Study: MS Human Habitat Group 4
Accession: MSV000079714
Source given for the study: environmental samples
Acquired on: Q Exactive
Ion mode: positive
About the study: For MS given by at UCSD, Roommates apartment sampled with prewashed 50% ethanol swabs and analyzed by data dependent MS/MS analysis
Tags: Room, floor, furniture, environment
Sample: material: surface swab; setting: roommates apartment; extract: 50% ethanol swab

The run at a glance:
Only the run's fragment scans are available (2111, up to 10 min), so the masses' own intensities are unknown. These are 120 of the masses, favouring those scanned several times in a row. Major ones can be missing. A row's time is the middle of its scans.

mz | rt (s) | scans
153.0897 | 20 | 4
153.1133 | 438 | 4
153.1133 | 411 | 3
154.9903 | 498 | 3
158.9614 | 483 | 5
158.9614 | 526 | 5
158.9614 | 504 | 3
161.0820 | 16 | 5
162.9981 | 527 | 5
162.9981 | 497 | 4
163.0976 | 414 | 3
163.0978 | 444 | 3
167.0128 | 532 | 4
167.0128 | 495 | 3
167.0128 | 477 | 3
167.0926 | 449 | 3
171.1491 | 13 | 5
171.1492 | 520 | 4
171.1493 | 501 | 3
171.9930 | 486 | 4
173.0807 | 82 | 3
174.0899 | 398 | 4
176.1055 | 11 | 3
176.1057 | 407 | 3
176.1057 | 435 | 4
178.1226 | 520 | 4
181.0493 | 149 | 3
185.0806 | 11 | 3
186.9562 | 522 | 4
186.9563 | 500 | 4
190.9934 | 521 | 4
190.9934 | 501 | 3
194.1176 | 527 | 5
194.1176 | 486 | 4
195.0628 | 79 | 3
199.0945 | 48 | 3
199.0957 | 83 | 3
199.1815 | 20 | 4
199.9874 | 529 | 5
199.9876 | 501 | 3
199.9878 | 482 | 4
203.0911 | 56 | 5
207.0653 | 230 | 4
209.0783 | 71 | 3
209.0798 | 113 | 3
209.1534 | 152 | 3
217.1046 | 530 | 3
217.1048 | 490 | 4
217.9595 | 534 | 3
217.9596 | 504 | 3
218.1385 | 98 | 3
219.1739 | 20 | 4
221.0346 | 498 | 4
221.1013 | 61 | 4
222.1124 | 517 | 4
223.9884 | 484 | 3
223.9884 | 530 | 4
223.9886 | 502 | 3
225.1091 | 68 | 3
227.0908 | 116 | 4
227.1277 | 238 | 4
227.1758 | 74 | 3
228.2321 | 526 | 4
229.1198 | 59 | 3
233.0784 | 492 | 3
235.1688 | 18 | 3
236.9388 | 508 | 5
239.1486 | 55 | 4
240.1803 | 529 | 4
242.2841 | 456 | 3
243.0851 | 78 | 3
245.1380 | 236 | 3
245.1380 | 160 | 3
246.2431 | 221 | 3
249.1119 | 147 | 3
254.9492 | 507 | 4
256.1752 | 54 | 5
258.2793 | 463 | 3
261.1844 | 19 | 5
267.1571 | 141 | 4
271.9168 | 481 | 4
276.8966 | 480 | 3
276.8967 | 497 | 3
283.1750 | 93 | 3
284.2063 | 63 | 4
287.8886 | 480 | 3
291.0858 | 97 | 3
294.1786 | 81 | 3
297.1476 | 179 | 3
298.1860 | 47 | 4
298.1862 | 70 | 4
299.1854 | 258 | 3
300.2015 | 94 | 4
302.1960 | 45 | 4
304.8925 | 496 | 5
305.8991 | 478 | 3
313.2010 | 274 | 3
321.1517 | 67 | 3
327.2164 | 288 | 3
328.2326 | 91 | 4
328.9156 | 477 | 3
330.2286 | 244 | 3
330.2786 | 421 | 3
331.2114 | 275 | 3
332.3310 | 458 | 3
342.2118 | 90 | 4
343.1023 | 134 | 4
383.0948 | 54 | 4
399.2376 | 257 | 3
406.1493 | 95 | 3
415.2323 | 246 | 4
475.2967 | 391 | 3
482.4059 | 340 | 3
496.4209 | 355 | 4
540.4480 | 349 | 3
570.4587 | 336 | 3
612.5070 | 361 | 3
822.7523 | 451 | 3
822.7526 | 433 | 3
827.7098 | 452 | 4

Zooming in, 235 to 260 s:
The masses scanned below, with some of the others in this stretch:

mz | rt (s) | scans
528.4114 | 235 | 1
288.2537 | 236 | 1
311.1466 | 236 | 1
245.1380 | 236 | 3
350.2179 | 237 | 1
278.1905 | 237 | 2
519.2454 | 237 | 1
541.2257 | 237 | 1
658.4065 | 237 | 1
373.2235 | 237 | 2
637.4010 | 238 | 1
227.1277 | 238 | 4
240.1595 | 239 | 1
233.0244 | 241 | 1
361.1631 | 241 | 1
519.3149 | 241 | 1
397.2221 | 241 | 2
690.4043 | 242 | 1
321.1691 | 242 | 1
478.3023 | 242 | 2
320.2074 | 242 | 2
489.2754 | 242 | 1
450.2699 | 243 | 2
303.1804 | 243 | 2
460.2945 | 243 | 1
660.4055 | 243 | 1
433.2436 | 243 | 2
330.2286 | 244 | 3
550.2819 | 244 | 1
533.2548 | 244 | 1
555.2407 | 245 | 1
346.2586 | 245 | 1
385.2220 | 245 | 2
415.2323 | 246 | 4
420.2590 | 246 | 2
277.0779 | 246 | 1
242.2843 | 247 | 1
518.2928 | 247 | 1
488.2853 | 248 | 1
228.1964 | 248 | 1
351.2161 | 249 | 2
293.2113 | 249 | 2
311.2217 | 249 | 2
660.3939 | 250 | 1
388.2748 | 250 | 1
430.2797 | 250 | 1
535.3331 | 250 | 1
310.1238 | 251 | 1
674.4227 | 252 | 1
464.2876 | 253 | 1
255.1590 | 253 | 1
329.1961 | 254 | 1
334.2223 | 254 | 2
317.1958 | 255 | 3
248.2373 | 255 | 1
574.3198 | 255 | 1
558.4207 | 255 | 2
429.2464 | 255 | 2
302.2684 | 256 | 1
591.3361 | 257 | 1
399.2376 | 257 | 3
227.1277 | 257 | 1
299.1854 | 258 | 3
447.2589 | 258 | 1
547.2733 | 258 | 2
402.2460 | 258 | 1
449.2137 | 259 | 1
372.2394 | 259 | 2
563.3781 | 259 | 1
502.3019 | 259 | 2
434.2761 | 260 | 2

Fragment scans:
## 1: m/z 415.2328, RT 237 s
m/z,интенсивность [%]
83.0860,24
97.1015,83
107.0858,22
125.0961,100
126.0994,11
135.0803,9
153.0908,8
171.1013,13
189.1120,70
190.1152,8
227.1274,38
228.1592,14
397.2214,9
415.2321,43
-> Composition C21H35O8+; not identified further.
Fragment ions:
  415.2321 C21H35O8+ precursor
  397.2214 C21H33O7+ loss of H2O
  227.1274 C12H19O4+
  189.1120 C9H17O4+
  171.1013 C9H15O3+
  153.0908 C9H13O2+
  135.0803 C9H11O+
  125.0961 C8H13O+
  107.0858 C8H11+
  97.1015 C7H13+
  83.0860 C6H11+

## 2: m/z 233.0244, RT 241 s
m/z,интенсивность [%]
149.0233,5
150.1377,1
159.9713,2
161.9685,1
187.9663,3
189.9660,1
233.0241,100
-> Composition C9H11Cl2N2O+; not identified further.

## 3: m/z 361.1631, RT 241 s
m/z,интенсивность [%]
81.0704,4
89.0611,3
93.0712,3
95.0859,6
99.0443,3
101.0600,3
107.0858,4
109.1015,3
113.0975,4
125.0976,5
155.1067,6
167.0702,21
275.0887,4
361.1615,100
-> Tentative composition C18H26NaO6+. Another ion of the same compound would help confirm this.
Fragment ions:
  361.1615 C18H26NaO6+ precursor
  275.0887 C13H16NaO5+ loss of C5H10O
  167.0702 C9H11O3+
  155.1067 C9H15O2+
  109.1015 C8H13+
  107.0858 C8H11+
  101.0600 C5H9O2+
  99.0443 C5H7O2+
  95.0859 C7H11+
  81.0704 C6H9+

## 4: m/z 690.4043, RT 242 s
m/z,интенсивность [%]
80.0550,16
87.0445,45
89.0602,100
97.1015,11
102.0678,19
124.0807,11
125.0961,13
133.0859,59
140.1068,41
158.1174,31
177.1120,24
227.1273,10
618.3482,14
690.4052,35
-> Fragments with one fitting formula: 125.0961 C8H13O+, 97.1015 C7H13+, 89.0602 C4H9O2+, 87.0445 C4H7O2+. Often a marker: 89.0602 (polyethylene glycol unit); isomers are possible. Ranked ion formulas (unconfirmed): C34H60NO13+ 0.44. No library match.

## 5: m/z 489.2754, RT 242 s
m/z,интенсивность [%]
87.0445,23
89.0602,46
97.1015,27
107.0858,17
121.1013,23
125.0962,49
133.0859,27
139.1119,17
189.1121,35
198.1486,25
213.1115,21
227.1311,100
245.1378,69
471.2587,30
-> Fragments with one fitting formula: 139.1119 C9H15O+, 125.0962 C8H13O+, 121.1013 C9H13+, 107.0858 C8H11+, 97.1015 C7H13+, 89.0602 C4H9O2+, 87.0445 C4H7O2+. Often a marker: 89.0602 (polyethylene glycol unit); isomers are possible. Formula: undetermined. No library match.

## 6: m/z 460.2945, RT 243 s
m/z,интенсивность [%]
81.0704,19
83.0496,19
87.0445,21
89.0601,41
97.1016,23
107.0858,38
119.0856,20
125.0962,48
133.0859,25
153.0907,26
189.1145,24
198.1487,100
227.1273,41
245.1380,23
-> Fragments with one fitting formula: 125.0962 C8H13O+, 119.0856 C9H11+, 107.0858 C8H11+, 97.1016 C7H13+, 89.0601 C4H9O2+, 87.0445 C4H7O2+, 83.0496 C5H7O+, 81.0704 C6H9+. Often a marker: 89.0601 (polyethylene glycol unit); isomers are possible. Formula: undetermined. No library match.

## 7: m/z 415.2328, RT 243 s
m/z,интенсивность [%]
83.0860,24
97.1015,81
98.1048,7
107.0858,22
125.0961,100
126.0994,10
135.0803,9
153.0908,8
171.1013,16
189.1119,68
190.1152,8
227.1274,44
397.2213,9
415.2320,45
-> Composition C21H35O8+; not identified further.
Fragment ions:
  415.2320 C21H35O8+ precursor
  397.2213 C21H33O7+ loss of H2O
  227.1274 C12H19O4+
  189.1119 C9H17O4+
  171.1013 C9H15O3+
  153.0908 C9H13O2+
  135.0803 C9H11O+
  125.0961 C8H13O+
  107.0858 C8H11+
  97.1015 C7H13+
  83.0860 C6H11+

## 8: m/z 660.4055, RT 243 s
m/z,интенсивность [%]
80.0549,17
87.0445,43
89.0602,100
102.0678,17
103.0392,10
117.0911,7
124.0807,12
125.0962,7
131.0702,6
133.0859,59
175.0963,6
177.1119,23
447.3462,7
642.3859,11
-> Fragments with one fitting formula: 131.0702 C6H11O3+, 125.0962 C8H13O+, 117.0911 C6H13O2+, 103.0392 C4H7O3+, 89.0602 C4H9O2+, 87.0445 C4H7O2+. Often a marker: 89.0602 (polyethylene glycol unit); isomers are possible. Formula: undetermined. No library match.

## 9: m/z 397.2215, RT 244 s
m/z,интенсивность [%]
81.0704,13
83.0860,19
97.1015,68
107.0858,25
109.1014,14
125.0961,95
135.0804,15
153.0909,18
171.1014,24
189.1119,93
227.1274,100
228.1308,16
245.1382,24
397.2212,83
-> Tentative composition C21H33O7+. Another ion of the same compound would help confirm this.
Fragment ions:
  397.2212 C21H33O7+ precursor
  245.1382 C12H21O5+
  227.1274 C12H19O4+
  189.1119 C9H17O4+
  171.1014 C9H15O3+
  153.0909 C9H13O2+
  135.0804 C9H11O+
  125.0961 C8H13O+
  109.1014 C8H13+
  107.0858 C8H11+
  97.1015 C7H13+
  83.0860 C6H11+
  81.0704 C6H9+

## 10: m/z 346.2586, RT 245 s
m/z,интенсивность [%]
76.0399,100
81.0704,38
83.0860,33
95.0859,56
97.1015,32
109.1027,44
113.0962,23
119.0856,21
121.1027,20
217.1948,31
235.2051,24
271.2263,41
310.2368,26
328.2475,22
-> Ion C18H36NO5+, likely [M+H]+ of C18H35NO5; structure open. Likely class: Carboxylic acids and derivatives.
Fragment ions:
  328.2475 C18H34NO4+ loss of H2O
  310.2368 C18H32NO3+ loss of 2 H2O
  271.2263 C16H31O3+ loss of C2H5NO2
  235.2051 C16H27O+
  217.1948 C16H25+
  119.0856 C9H11+
  113.0962 C7H13O+
  97.1015 C7H13+
  95.0859 C7H11+
  83.0860 C6H11+
  81.0704 C6H9+
  76.0399 C2H6NO2+

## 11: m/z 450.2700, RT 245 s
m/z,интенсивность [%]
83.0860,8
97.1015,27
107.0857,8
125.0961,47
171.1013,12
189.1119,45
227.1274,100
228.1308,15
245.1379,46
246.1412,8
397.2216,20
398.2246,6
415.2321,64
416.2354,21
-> Tentative composition C21H40NO9+.
Fragment ions:
  415.2321 C21H35O8+ loss of H2O + NH3
  397.2216 C21H33O7+ loss of 2 H2O + NH3
  245.1379 C12H21O5+
  227.1274 C12H19O4+
  189.1119 C9H17O4+
  171.1013 C9H15O3+
  125.0961 C8H13O+
  107.0857 C8H11+
  97.1015 C7H13+
  83.0860 C6H11+

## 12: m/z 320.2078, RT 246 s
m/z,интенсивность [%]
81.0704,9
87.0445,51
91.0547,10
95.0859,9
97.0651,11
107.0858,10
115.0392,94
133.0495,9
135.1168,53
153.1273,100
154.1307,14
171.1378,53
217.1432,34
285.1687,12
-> Ion C15H30NO6+, likely [M+NH4]+ of C15H26O6; structure open.
Fragment ions:
  285.1687 C15H25O5+ loss of H2O + NH3
  217.1432 C11H21O4+
  171.1378 C10H19O2+
  153.1273 C10H17O+
  135.1168 C10H15+
  133.0495 C5H9O4+
  115.0392 C5H7O3+
  107.0858 C8H11+
  97.0651 C6H9O+
  95.0859 C7H11+
  91.0547 C7H7+
  87.0445 C4H7O2+
  81.0704 C6H9+

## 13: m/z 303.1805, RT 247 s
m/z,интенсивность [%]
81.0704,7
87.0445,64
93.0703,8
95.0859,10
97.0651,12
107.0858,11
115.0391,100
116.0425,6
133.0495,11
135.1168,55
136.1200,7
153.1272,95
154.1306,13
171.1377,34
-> Comes out with scan 12, and the two masses fit one molecule, C15H26O6, as [M+NH4]+ there and [M+H]+ here. The ion is then C15H27O6+.
Fragment ions:
  171.1377 C10H19O2+
  153.1272 C10H17O+
  135.1168 C10H15+
  133.0495 C5H9O4+
  115.0391 C5H7O3+
  107.0858 C8H11+
  97.0651 C6H9O+
  95.0859 C7H11+
  93.0703 C7H9+
  87.0445 C4H7O2+
  81.0704 C6H9+

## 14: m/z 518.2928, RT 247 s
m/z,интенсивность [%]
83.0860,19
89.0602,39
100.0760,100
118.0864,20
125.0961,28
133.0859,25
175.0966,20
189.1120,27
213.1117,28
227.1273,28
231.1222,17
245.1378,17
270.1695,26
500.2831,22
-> Ion C25H44NO10+, likely [M+H]+ of C25H43NO10; structure open.
Fragment ions:
  270.1695 C14H24NO4+
  245.1378 C12H21O5+
  231.1222 C11H19O5+
  227.1273 C12H19O4+
  213.1117 C11H17O4+
  189.1120 C9H17O4+
  175.0966 C8H15O4+
  125.0961 C8H13O+
  118.0864 C5H12NO2+
  100.0760 C5H10NO+
  89.0602 C4H9O2+
  83.0860 C6H11+

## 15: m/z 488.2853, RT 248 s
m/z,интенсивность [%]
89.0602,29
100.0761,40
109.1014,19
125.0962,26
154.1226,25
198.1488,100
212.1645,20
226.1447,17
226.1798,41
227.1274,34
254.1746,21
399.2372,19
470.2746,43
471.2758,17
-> Tentative composition C24H42NO9+. Another ion of the same compound would help confirm this.
Fragment ions:
  470.2746 C24H40NO8+ loss of H2O
  399.2372 C21H35O7+ loss of C3H7NO2
  254.1746 C14H24NO3+
  227.1274 C12H19O4+
  226.1798 C13H24NO2+
  226.1447 C12H20NO3+
  212.1645 C12H22NO2+
  198.1488 C11H20NO2+
  154.1226 C9H16NO+
  125.0962 C8H13O+
  109.1014 C8H13+
  100.0761 C5H10NO+
  89.0602 C4H9O2+

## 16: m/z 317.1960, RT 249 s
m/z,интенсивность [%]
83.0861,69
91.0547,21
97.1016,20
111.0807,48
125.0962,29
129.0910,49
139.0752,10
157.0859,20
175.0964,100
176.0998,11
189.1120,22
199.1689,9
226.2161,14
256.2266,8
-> Ion C16H29O6+, likely [M+H]+ of C16H28O6; structure open.
Fragment ions:
  199.1689 C12H23O2+
  189.1120 C9H17O4+
  175.0964 C8H15O4+
  157.0859 C8H13O3+
  139.0752 C8H11O2+
  129.0910 C7H13O2+
  125.0962 C8H13O+
  111.0807 C7H11O+
  97.1016 C7H13+
  91.0547 C7H7+
  83.0861 C6H11+
Possible structures for C16H28O6 [M+H]+ (probability):
  O=C(O)CCCCCCCOC(=O)CCCCCCC(=O)O (in silico) 14%
  CCC(CCCC(=O)O)COC(=O)CCCCCCC(=O)O (in silico) 4%
  not listed 82%

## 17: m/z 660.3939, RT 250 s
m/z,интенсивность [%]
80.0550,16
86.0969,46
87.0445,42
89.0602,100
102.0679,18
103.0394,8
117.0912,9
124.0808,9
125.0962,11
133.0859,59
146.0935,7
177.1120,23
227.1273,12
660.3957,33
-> Tentative composition C33H58NO12+. The call may need more than this one scan.
Fragment ions:
  660.3957 C33H58NO12+ precursor
  227.1273 C12H19O4+
  177.1120 C8H17O4+
  125.0962 C8H13O+
  117.0912 C6H13O2+
  103.0394 C4H7O3+
  89.0602 C4H9O2+
  87.0445 C4H7O2+

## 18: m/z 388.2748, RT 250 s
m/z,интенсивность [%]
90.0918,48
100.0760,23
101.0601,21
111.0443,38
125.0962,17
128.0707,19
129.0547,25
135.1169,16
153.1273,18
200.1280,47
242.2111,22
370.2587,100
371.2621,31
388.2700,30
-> Fragments with one fitting formula: 135.1169 C10H15+, 129.0547 C6H9O3+, 128.0707 C6H10NO2+, 125.0962 C8H13O+, 111.0443 C6H7O2+, 101.0601 C5H9O2+, 100.0760 C5H10NO+, 90.0918 C4H12NO+. Formula: undetermined. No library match.

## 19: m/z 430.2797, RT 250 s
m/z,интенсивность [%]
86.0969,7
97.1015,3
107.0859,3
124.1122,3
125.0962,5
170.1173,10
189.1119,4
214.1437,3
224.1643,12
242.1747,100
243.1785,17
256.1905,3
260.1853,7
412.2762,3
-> Ion C22H40NO7+, likely [M+H]+ of C22H39NO7; structure open.
Fragment ions:
  260.1853 C13H26NO4+
  242.1747 C13H24NO3+
  224.1643 C13H22NO2+
  189.1119 C9H17O4+
  170.1173 C9H16NO2+
  125.0962 C8H13O+
  86.0969 C5H12N+

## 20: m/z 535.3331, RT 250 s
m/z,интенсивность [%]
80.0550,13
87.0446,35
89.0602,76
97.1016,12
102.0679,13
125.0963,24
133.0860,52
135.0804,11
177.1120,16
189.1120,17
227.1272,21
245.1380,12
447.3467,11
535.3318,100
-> Fragments with one fitting formula: 135.0804 C9H11O+, 125.0963 C8H13O+, 97.1016 C7H13+, 89.0602 C4H9O2+, 87.0446 C4H7O2+. Often a marker: 89.0602 (polyethylene glycol unit); isomers are possible. Formula: undetermined. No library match.

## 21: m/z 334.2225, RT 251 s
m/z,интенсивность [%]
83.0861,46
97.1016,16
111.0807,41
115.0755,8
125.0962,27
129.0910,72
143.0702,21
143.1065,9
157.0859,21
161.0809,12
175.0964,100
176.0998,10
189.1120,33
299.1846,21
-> Comes out with scan 16, and together they fit one molecule, C16H28O6, as [M+H]+ there and [M+NH4]+ here. That would make the ion C16H32NO6+.
Fragment ions:
  299.1846 C16H27O5+ loss of H2O + NH3
  189.1120 C9H17O4+
  175.0964 C8H15O4+
  161.0809 C7H13O4+
  157.0859 C8H13O3+
  143.1065 C8H15O2+
  143.0702 C7H11O3+
  129.0910 C7H13O2+
  125.0962 C8H13O+
  115.0755 C6H11O2+
  111.0807 C7H11O+
  97.1016 C7H13+
  83.0861 C6H11+

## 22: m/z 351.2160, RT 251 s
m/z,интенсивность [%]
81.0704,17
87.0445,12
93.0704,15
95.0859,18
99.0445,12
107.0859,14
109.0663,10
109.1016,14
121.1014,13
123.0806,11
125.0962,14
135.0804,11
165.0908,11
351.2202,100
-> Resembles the [M+H-H2O]+ spectrum of FA 18:3;O2 (m/z 293.2111); the precursor differs by +C2H2O2. Ion formula C20H31O5+. The link is tentative.
Fragment ions:
  351.2202 C20H31O5+ precursor
  165.0908 C10H13O2+
  135.0804 C9H11O+
  125.0962 C8H13O+
  123.0806 C8H11O+
  121.1014 C9H13+
  109.1016 C8H13+
  107.0859 C8H11+
  95.0859 C7H11+
  93.0704 C7H9+
  81.0704 C6H9+

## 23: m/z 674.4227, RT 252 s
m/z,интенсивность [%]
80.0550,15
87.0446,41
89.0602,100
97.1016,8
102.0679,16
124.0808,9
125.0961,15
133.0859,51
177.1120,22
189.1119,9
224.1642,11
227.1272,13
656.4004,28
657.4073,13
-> Fragments with one fitting formula: 125.0961 C8H13O+, 97.1016 C7H13+, 89.0602 C4H9O2+, 87.0446 C4H7O2+. Often a marker: 89.0602 (polyethylene glycol unit); isomers are possible. Ranked ion formulas (unconfirmed): C31H65NO12P+ 0.16. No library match.

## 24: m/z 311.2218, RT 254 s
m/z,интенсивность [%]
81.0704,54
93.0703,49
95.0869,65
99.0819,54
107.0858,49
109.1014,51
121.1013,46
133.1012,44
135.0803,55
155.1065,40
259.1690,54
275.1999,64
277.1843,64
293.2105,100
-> Composition C18H31O4+; not identified further.
Fragment ions:
  293.2105 C18H29O3+ loss of H2O
  275.1999 C18H27O2+ loss of 2 H2O
  259.1690 C17H23O2+
  155.1065 C9H15O2+
  135.0803 C9H11O+
  121.1013 C9H13+
  109.1014 C8H13+
  107.0858 C8H11+
  93.0703 C7H9+
  81.0704 C6H9+

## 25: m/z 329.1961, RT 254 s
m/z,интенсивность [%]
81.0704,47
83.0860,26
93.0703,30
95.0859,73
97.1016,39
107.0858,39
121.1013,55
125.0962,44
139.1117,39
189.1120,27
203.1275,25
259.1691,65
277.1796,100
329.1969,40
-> Tentative composition C17H29O6+. The call may need more than this one scan.
Fragment ions:
  329.1969 C17H29O6+ precursor
  203.1275 C10H19O4+
  189.1120 C9H17O4+
  139.1117 C9H15O+
  125.0962 C8H13O+
  121.1013 C9H13+
  107.0858 C8H11+
  97.1016 C7H13+
  95.0859 C7H11+
  93.0703 C7H9+
  83.0860 C6H11+
  81.0704 C6H9+

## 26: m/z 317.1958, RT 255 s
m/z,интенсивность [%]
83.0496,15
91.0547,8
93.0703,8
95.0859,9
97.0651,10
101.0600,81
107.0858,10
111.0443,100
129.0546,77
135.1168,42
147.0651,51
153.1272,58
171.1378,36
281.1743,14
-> Ion C16H29O6+, likely [M+H]+ of C16H28O6; structure open.
Fragment ions:
  281.1743 C16H25O4+ loss of 2 H2O
  171.1378 C10H19O2+
  153.1272 C10H17O+
  147.0651 C6H11O4+
  135.1168 C10H15+
  129.0546 C6H9O3+
  111.0443 C6H7O2+
  107.0858 C8H11+
  101.0600 C5H9O2+
  97.0651 C6H9O+
  95.0859 C7H11+
  93.0703 C7H9+
  91.0547 C7H7+
  83.0496 C5H7O+

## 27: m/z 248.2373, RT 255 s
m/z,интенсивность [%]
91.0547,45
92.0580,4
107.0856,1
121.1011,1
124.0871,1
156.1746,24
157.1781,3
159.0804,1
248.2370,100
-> Composition C17H30N+; not identified further. Likely class: Benzene and substituted derivatives.
Fragment ions:
  248.2370 C17H30N+ precursor
  156.1746 C10H22N+ loss of C7H8
  91.0547 C7H7+

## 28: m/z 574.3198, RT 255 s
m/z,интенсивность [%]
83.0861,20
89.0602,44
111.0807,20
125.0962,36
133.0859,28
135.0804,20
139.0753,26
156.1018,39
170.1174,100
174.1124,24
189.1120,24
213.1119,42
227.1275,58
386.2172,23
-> Ion C28H48NO11+, likely [M+H]+ of C28H47NO11; structure open. Likely class: Glycerolipids.
Fragment ions:
  386.2172 C19H32NO7+
  227.1275 C12H19O4+
  213.1119 C11H17O4+
  189.1120 C9H17O4+
  174.1124 C8H16NO3+
  170.1174 C9H16NO2+
  156.1018 C8H14NO2+
  139.0753 C8H11O2+
  135.0804 C9H11O+
  125.0962 C8H13O+
  111.0807 C7H11O+
  89.0602 C4H9O2+
  83.0861 C6H11+

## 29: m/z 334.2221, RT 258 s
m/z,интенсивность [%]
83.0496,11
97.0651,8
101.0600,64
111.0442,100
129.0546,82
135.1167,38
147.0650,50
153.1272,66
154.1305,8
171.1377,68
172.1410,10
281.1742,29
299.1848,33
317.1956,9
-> Elutes with scan 16, and together they fit one molecule, C16H28O6, as [M+H]+ there and [M+NH4]+ here. So this ion is probably C16H32NO6+.
Fragment ions:
  317.1956 C16H29O6+ loss of NH3
  299.1848 C16H27O5+ loss of H2O + NH3
  281.1742 C16H25O4+ loss of 2 H2O + NH3
  171.1377 C10H19O2+
  153.1272 C10H17O+
  147.0650 C6H11O4+
  135.1167 C10H15+
  129.0546 C6H9O3+
  111.0442 C6H7O2+
  101.0600 C5H9O2+
  97.0651 C6H9O+
  83.0496 C5H7O+
Possible structures for C16H28O6 [M+NH4]+ (probability):
  O=C(O)CCCCCCCCCOC(=O)CCCCC(=O)O (in silico) 17%
  not listed 83%

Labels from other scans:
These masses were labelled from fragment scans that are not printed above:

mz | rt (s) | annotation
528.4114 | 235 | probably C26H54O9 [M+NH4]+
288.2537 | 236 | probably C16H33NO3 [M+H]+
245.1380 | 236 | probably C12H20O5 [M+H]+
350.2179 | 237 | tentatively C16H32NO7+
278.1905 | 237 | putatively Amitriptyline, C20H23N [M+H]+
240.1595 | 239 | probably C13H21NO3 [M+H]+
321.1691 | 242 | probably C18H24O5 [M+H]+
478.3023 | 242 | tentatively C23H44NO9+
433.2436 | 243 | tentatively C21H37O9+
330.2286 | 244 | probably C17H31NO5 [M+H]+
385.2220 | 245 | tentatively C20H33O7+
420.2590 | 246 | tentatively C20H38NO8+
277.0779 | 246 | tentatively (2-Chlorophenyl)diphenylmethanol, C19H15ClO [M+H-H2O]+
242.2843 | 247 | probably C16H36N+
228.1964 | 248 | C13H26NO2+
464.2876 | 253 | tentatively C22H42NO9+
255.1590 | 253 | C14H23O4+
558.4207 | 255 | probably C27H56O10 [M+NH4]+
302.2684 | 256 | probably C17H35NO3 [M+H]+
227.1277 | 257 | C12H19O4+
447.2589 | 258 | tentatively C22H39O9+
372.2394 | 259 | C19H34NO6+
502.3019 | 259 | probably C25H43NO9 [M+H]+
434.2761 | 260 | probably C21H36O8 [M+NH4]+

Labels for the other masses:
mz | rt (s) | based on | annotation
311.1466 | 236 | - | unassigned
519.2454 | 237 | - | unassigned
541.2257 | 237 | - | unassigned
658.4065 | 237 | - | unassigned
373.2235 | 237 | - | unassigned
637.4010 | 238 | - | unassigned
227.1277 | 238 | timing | probably [M+H-H2O]+ of the molecule that gives 245.1380 (C12H20O5)
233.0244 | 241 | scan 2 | probably C9H11Cl2N2O+
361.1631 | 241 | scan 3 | tentatively C18H26NaO6+
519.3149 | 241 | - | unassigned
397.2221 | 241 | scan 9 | tentatively C21H33O7+
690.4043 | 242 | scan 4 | unassigned
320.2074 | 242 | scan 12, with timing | probably [M+NH4]+ of the molecule that gives 303.1804 (C15H26O6)
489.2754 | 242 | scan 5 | unassigned
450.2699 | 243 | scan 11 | tentatively C21H40NO9+
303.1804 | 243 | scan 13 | probably C15H26O6 [M+H]+
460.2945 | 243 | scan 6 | unassigned
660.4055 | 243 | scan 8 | unassigned
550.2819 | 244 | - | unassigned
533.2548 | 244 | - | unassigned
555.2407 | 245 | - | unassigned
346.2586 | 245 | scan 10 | probably C18H35NO5 [M+H]+
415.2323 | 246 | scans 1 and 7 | C21H35O8+
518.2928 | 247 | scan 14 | probably C25H43NO10 [M+H]+
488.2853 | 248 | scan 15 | tentatively C24H42NO9+
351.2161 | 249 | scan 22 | C20H31O5+
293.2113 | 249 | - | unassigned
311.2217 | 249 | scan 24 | C18H31O4+
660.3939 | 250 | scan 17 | tentatively C33H58NO12+
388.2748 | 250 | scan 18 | unassigned
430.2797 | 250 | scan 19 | probably C22H39NO7 [M+H]+
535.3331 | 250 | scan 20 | unassigned
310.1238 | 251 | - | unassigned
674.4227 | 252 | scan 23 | unassigned
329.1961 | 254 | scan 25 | tentatively C17H29O6+
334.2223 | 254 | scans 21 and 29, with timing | probably [M+NH4]+ of the molecule that gives 317.1958 (C16H28O6)
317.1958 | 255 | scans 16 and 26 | probably C16H28O6 [M+H]+
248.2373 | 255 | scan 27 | C17H30N+
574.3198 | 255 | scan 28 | probably C28H47NO11 [M+H]+
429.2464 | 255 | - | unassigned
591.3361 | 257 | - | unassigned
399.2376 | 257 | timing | probably [M+H-H2O]+ of the molecule that gives 434.2761 (C21H36O8)
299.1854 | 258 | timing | probably [M+H-H2O]+ of the molecule that gives 317.1958 (C16H28O6)
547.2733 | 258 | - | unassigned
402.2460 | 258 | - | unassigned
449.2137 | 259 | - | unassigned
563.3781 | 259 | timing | probably [M+Na]+ of the molecule that gives 558.4207 (C27H56O10)

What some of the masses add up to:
- At 236 s, 2 masses probably come from one molecule, C12H20O5: 245.1380 [M+H]+ and 227.1277 [M+H-H2O]+.
- At 243 s, 2 masses probably come from one molecule, C15H26O6: 303.1804 [M+H]+ and 320.2074 [M+NH4]+.
- At 255 s, 3 masses probably come from one molecule, C16H28O6: 317.1958 [M+H]+, 334.2223 [M+NH4]+ and 299.1854 [M+H-H2O]+.
- At 255 s, 2 masses probably come from one molecule, C27H56O10: 558.4207 [M+NH4]+ and 563.3781 [M+Na]+.
- At 260 s, 2 masses probably come from one molecule, C21H36O8: 434.2761 [M+NH4]+ and 399.2376 [M+H-H2O]+.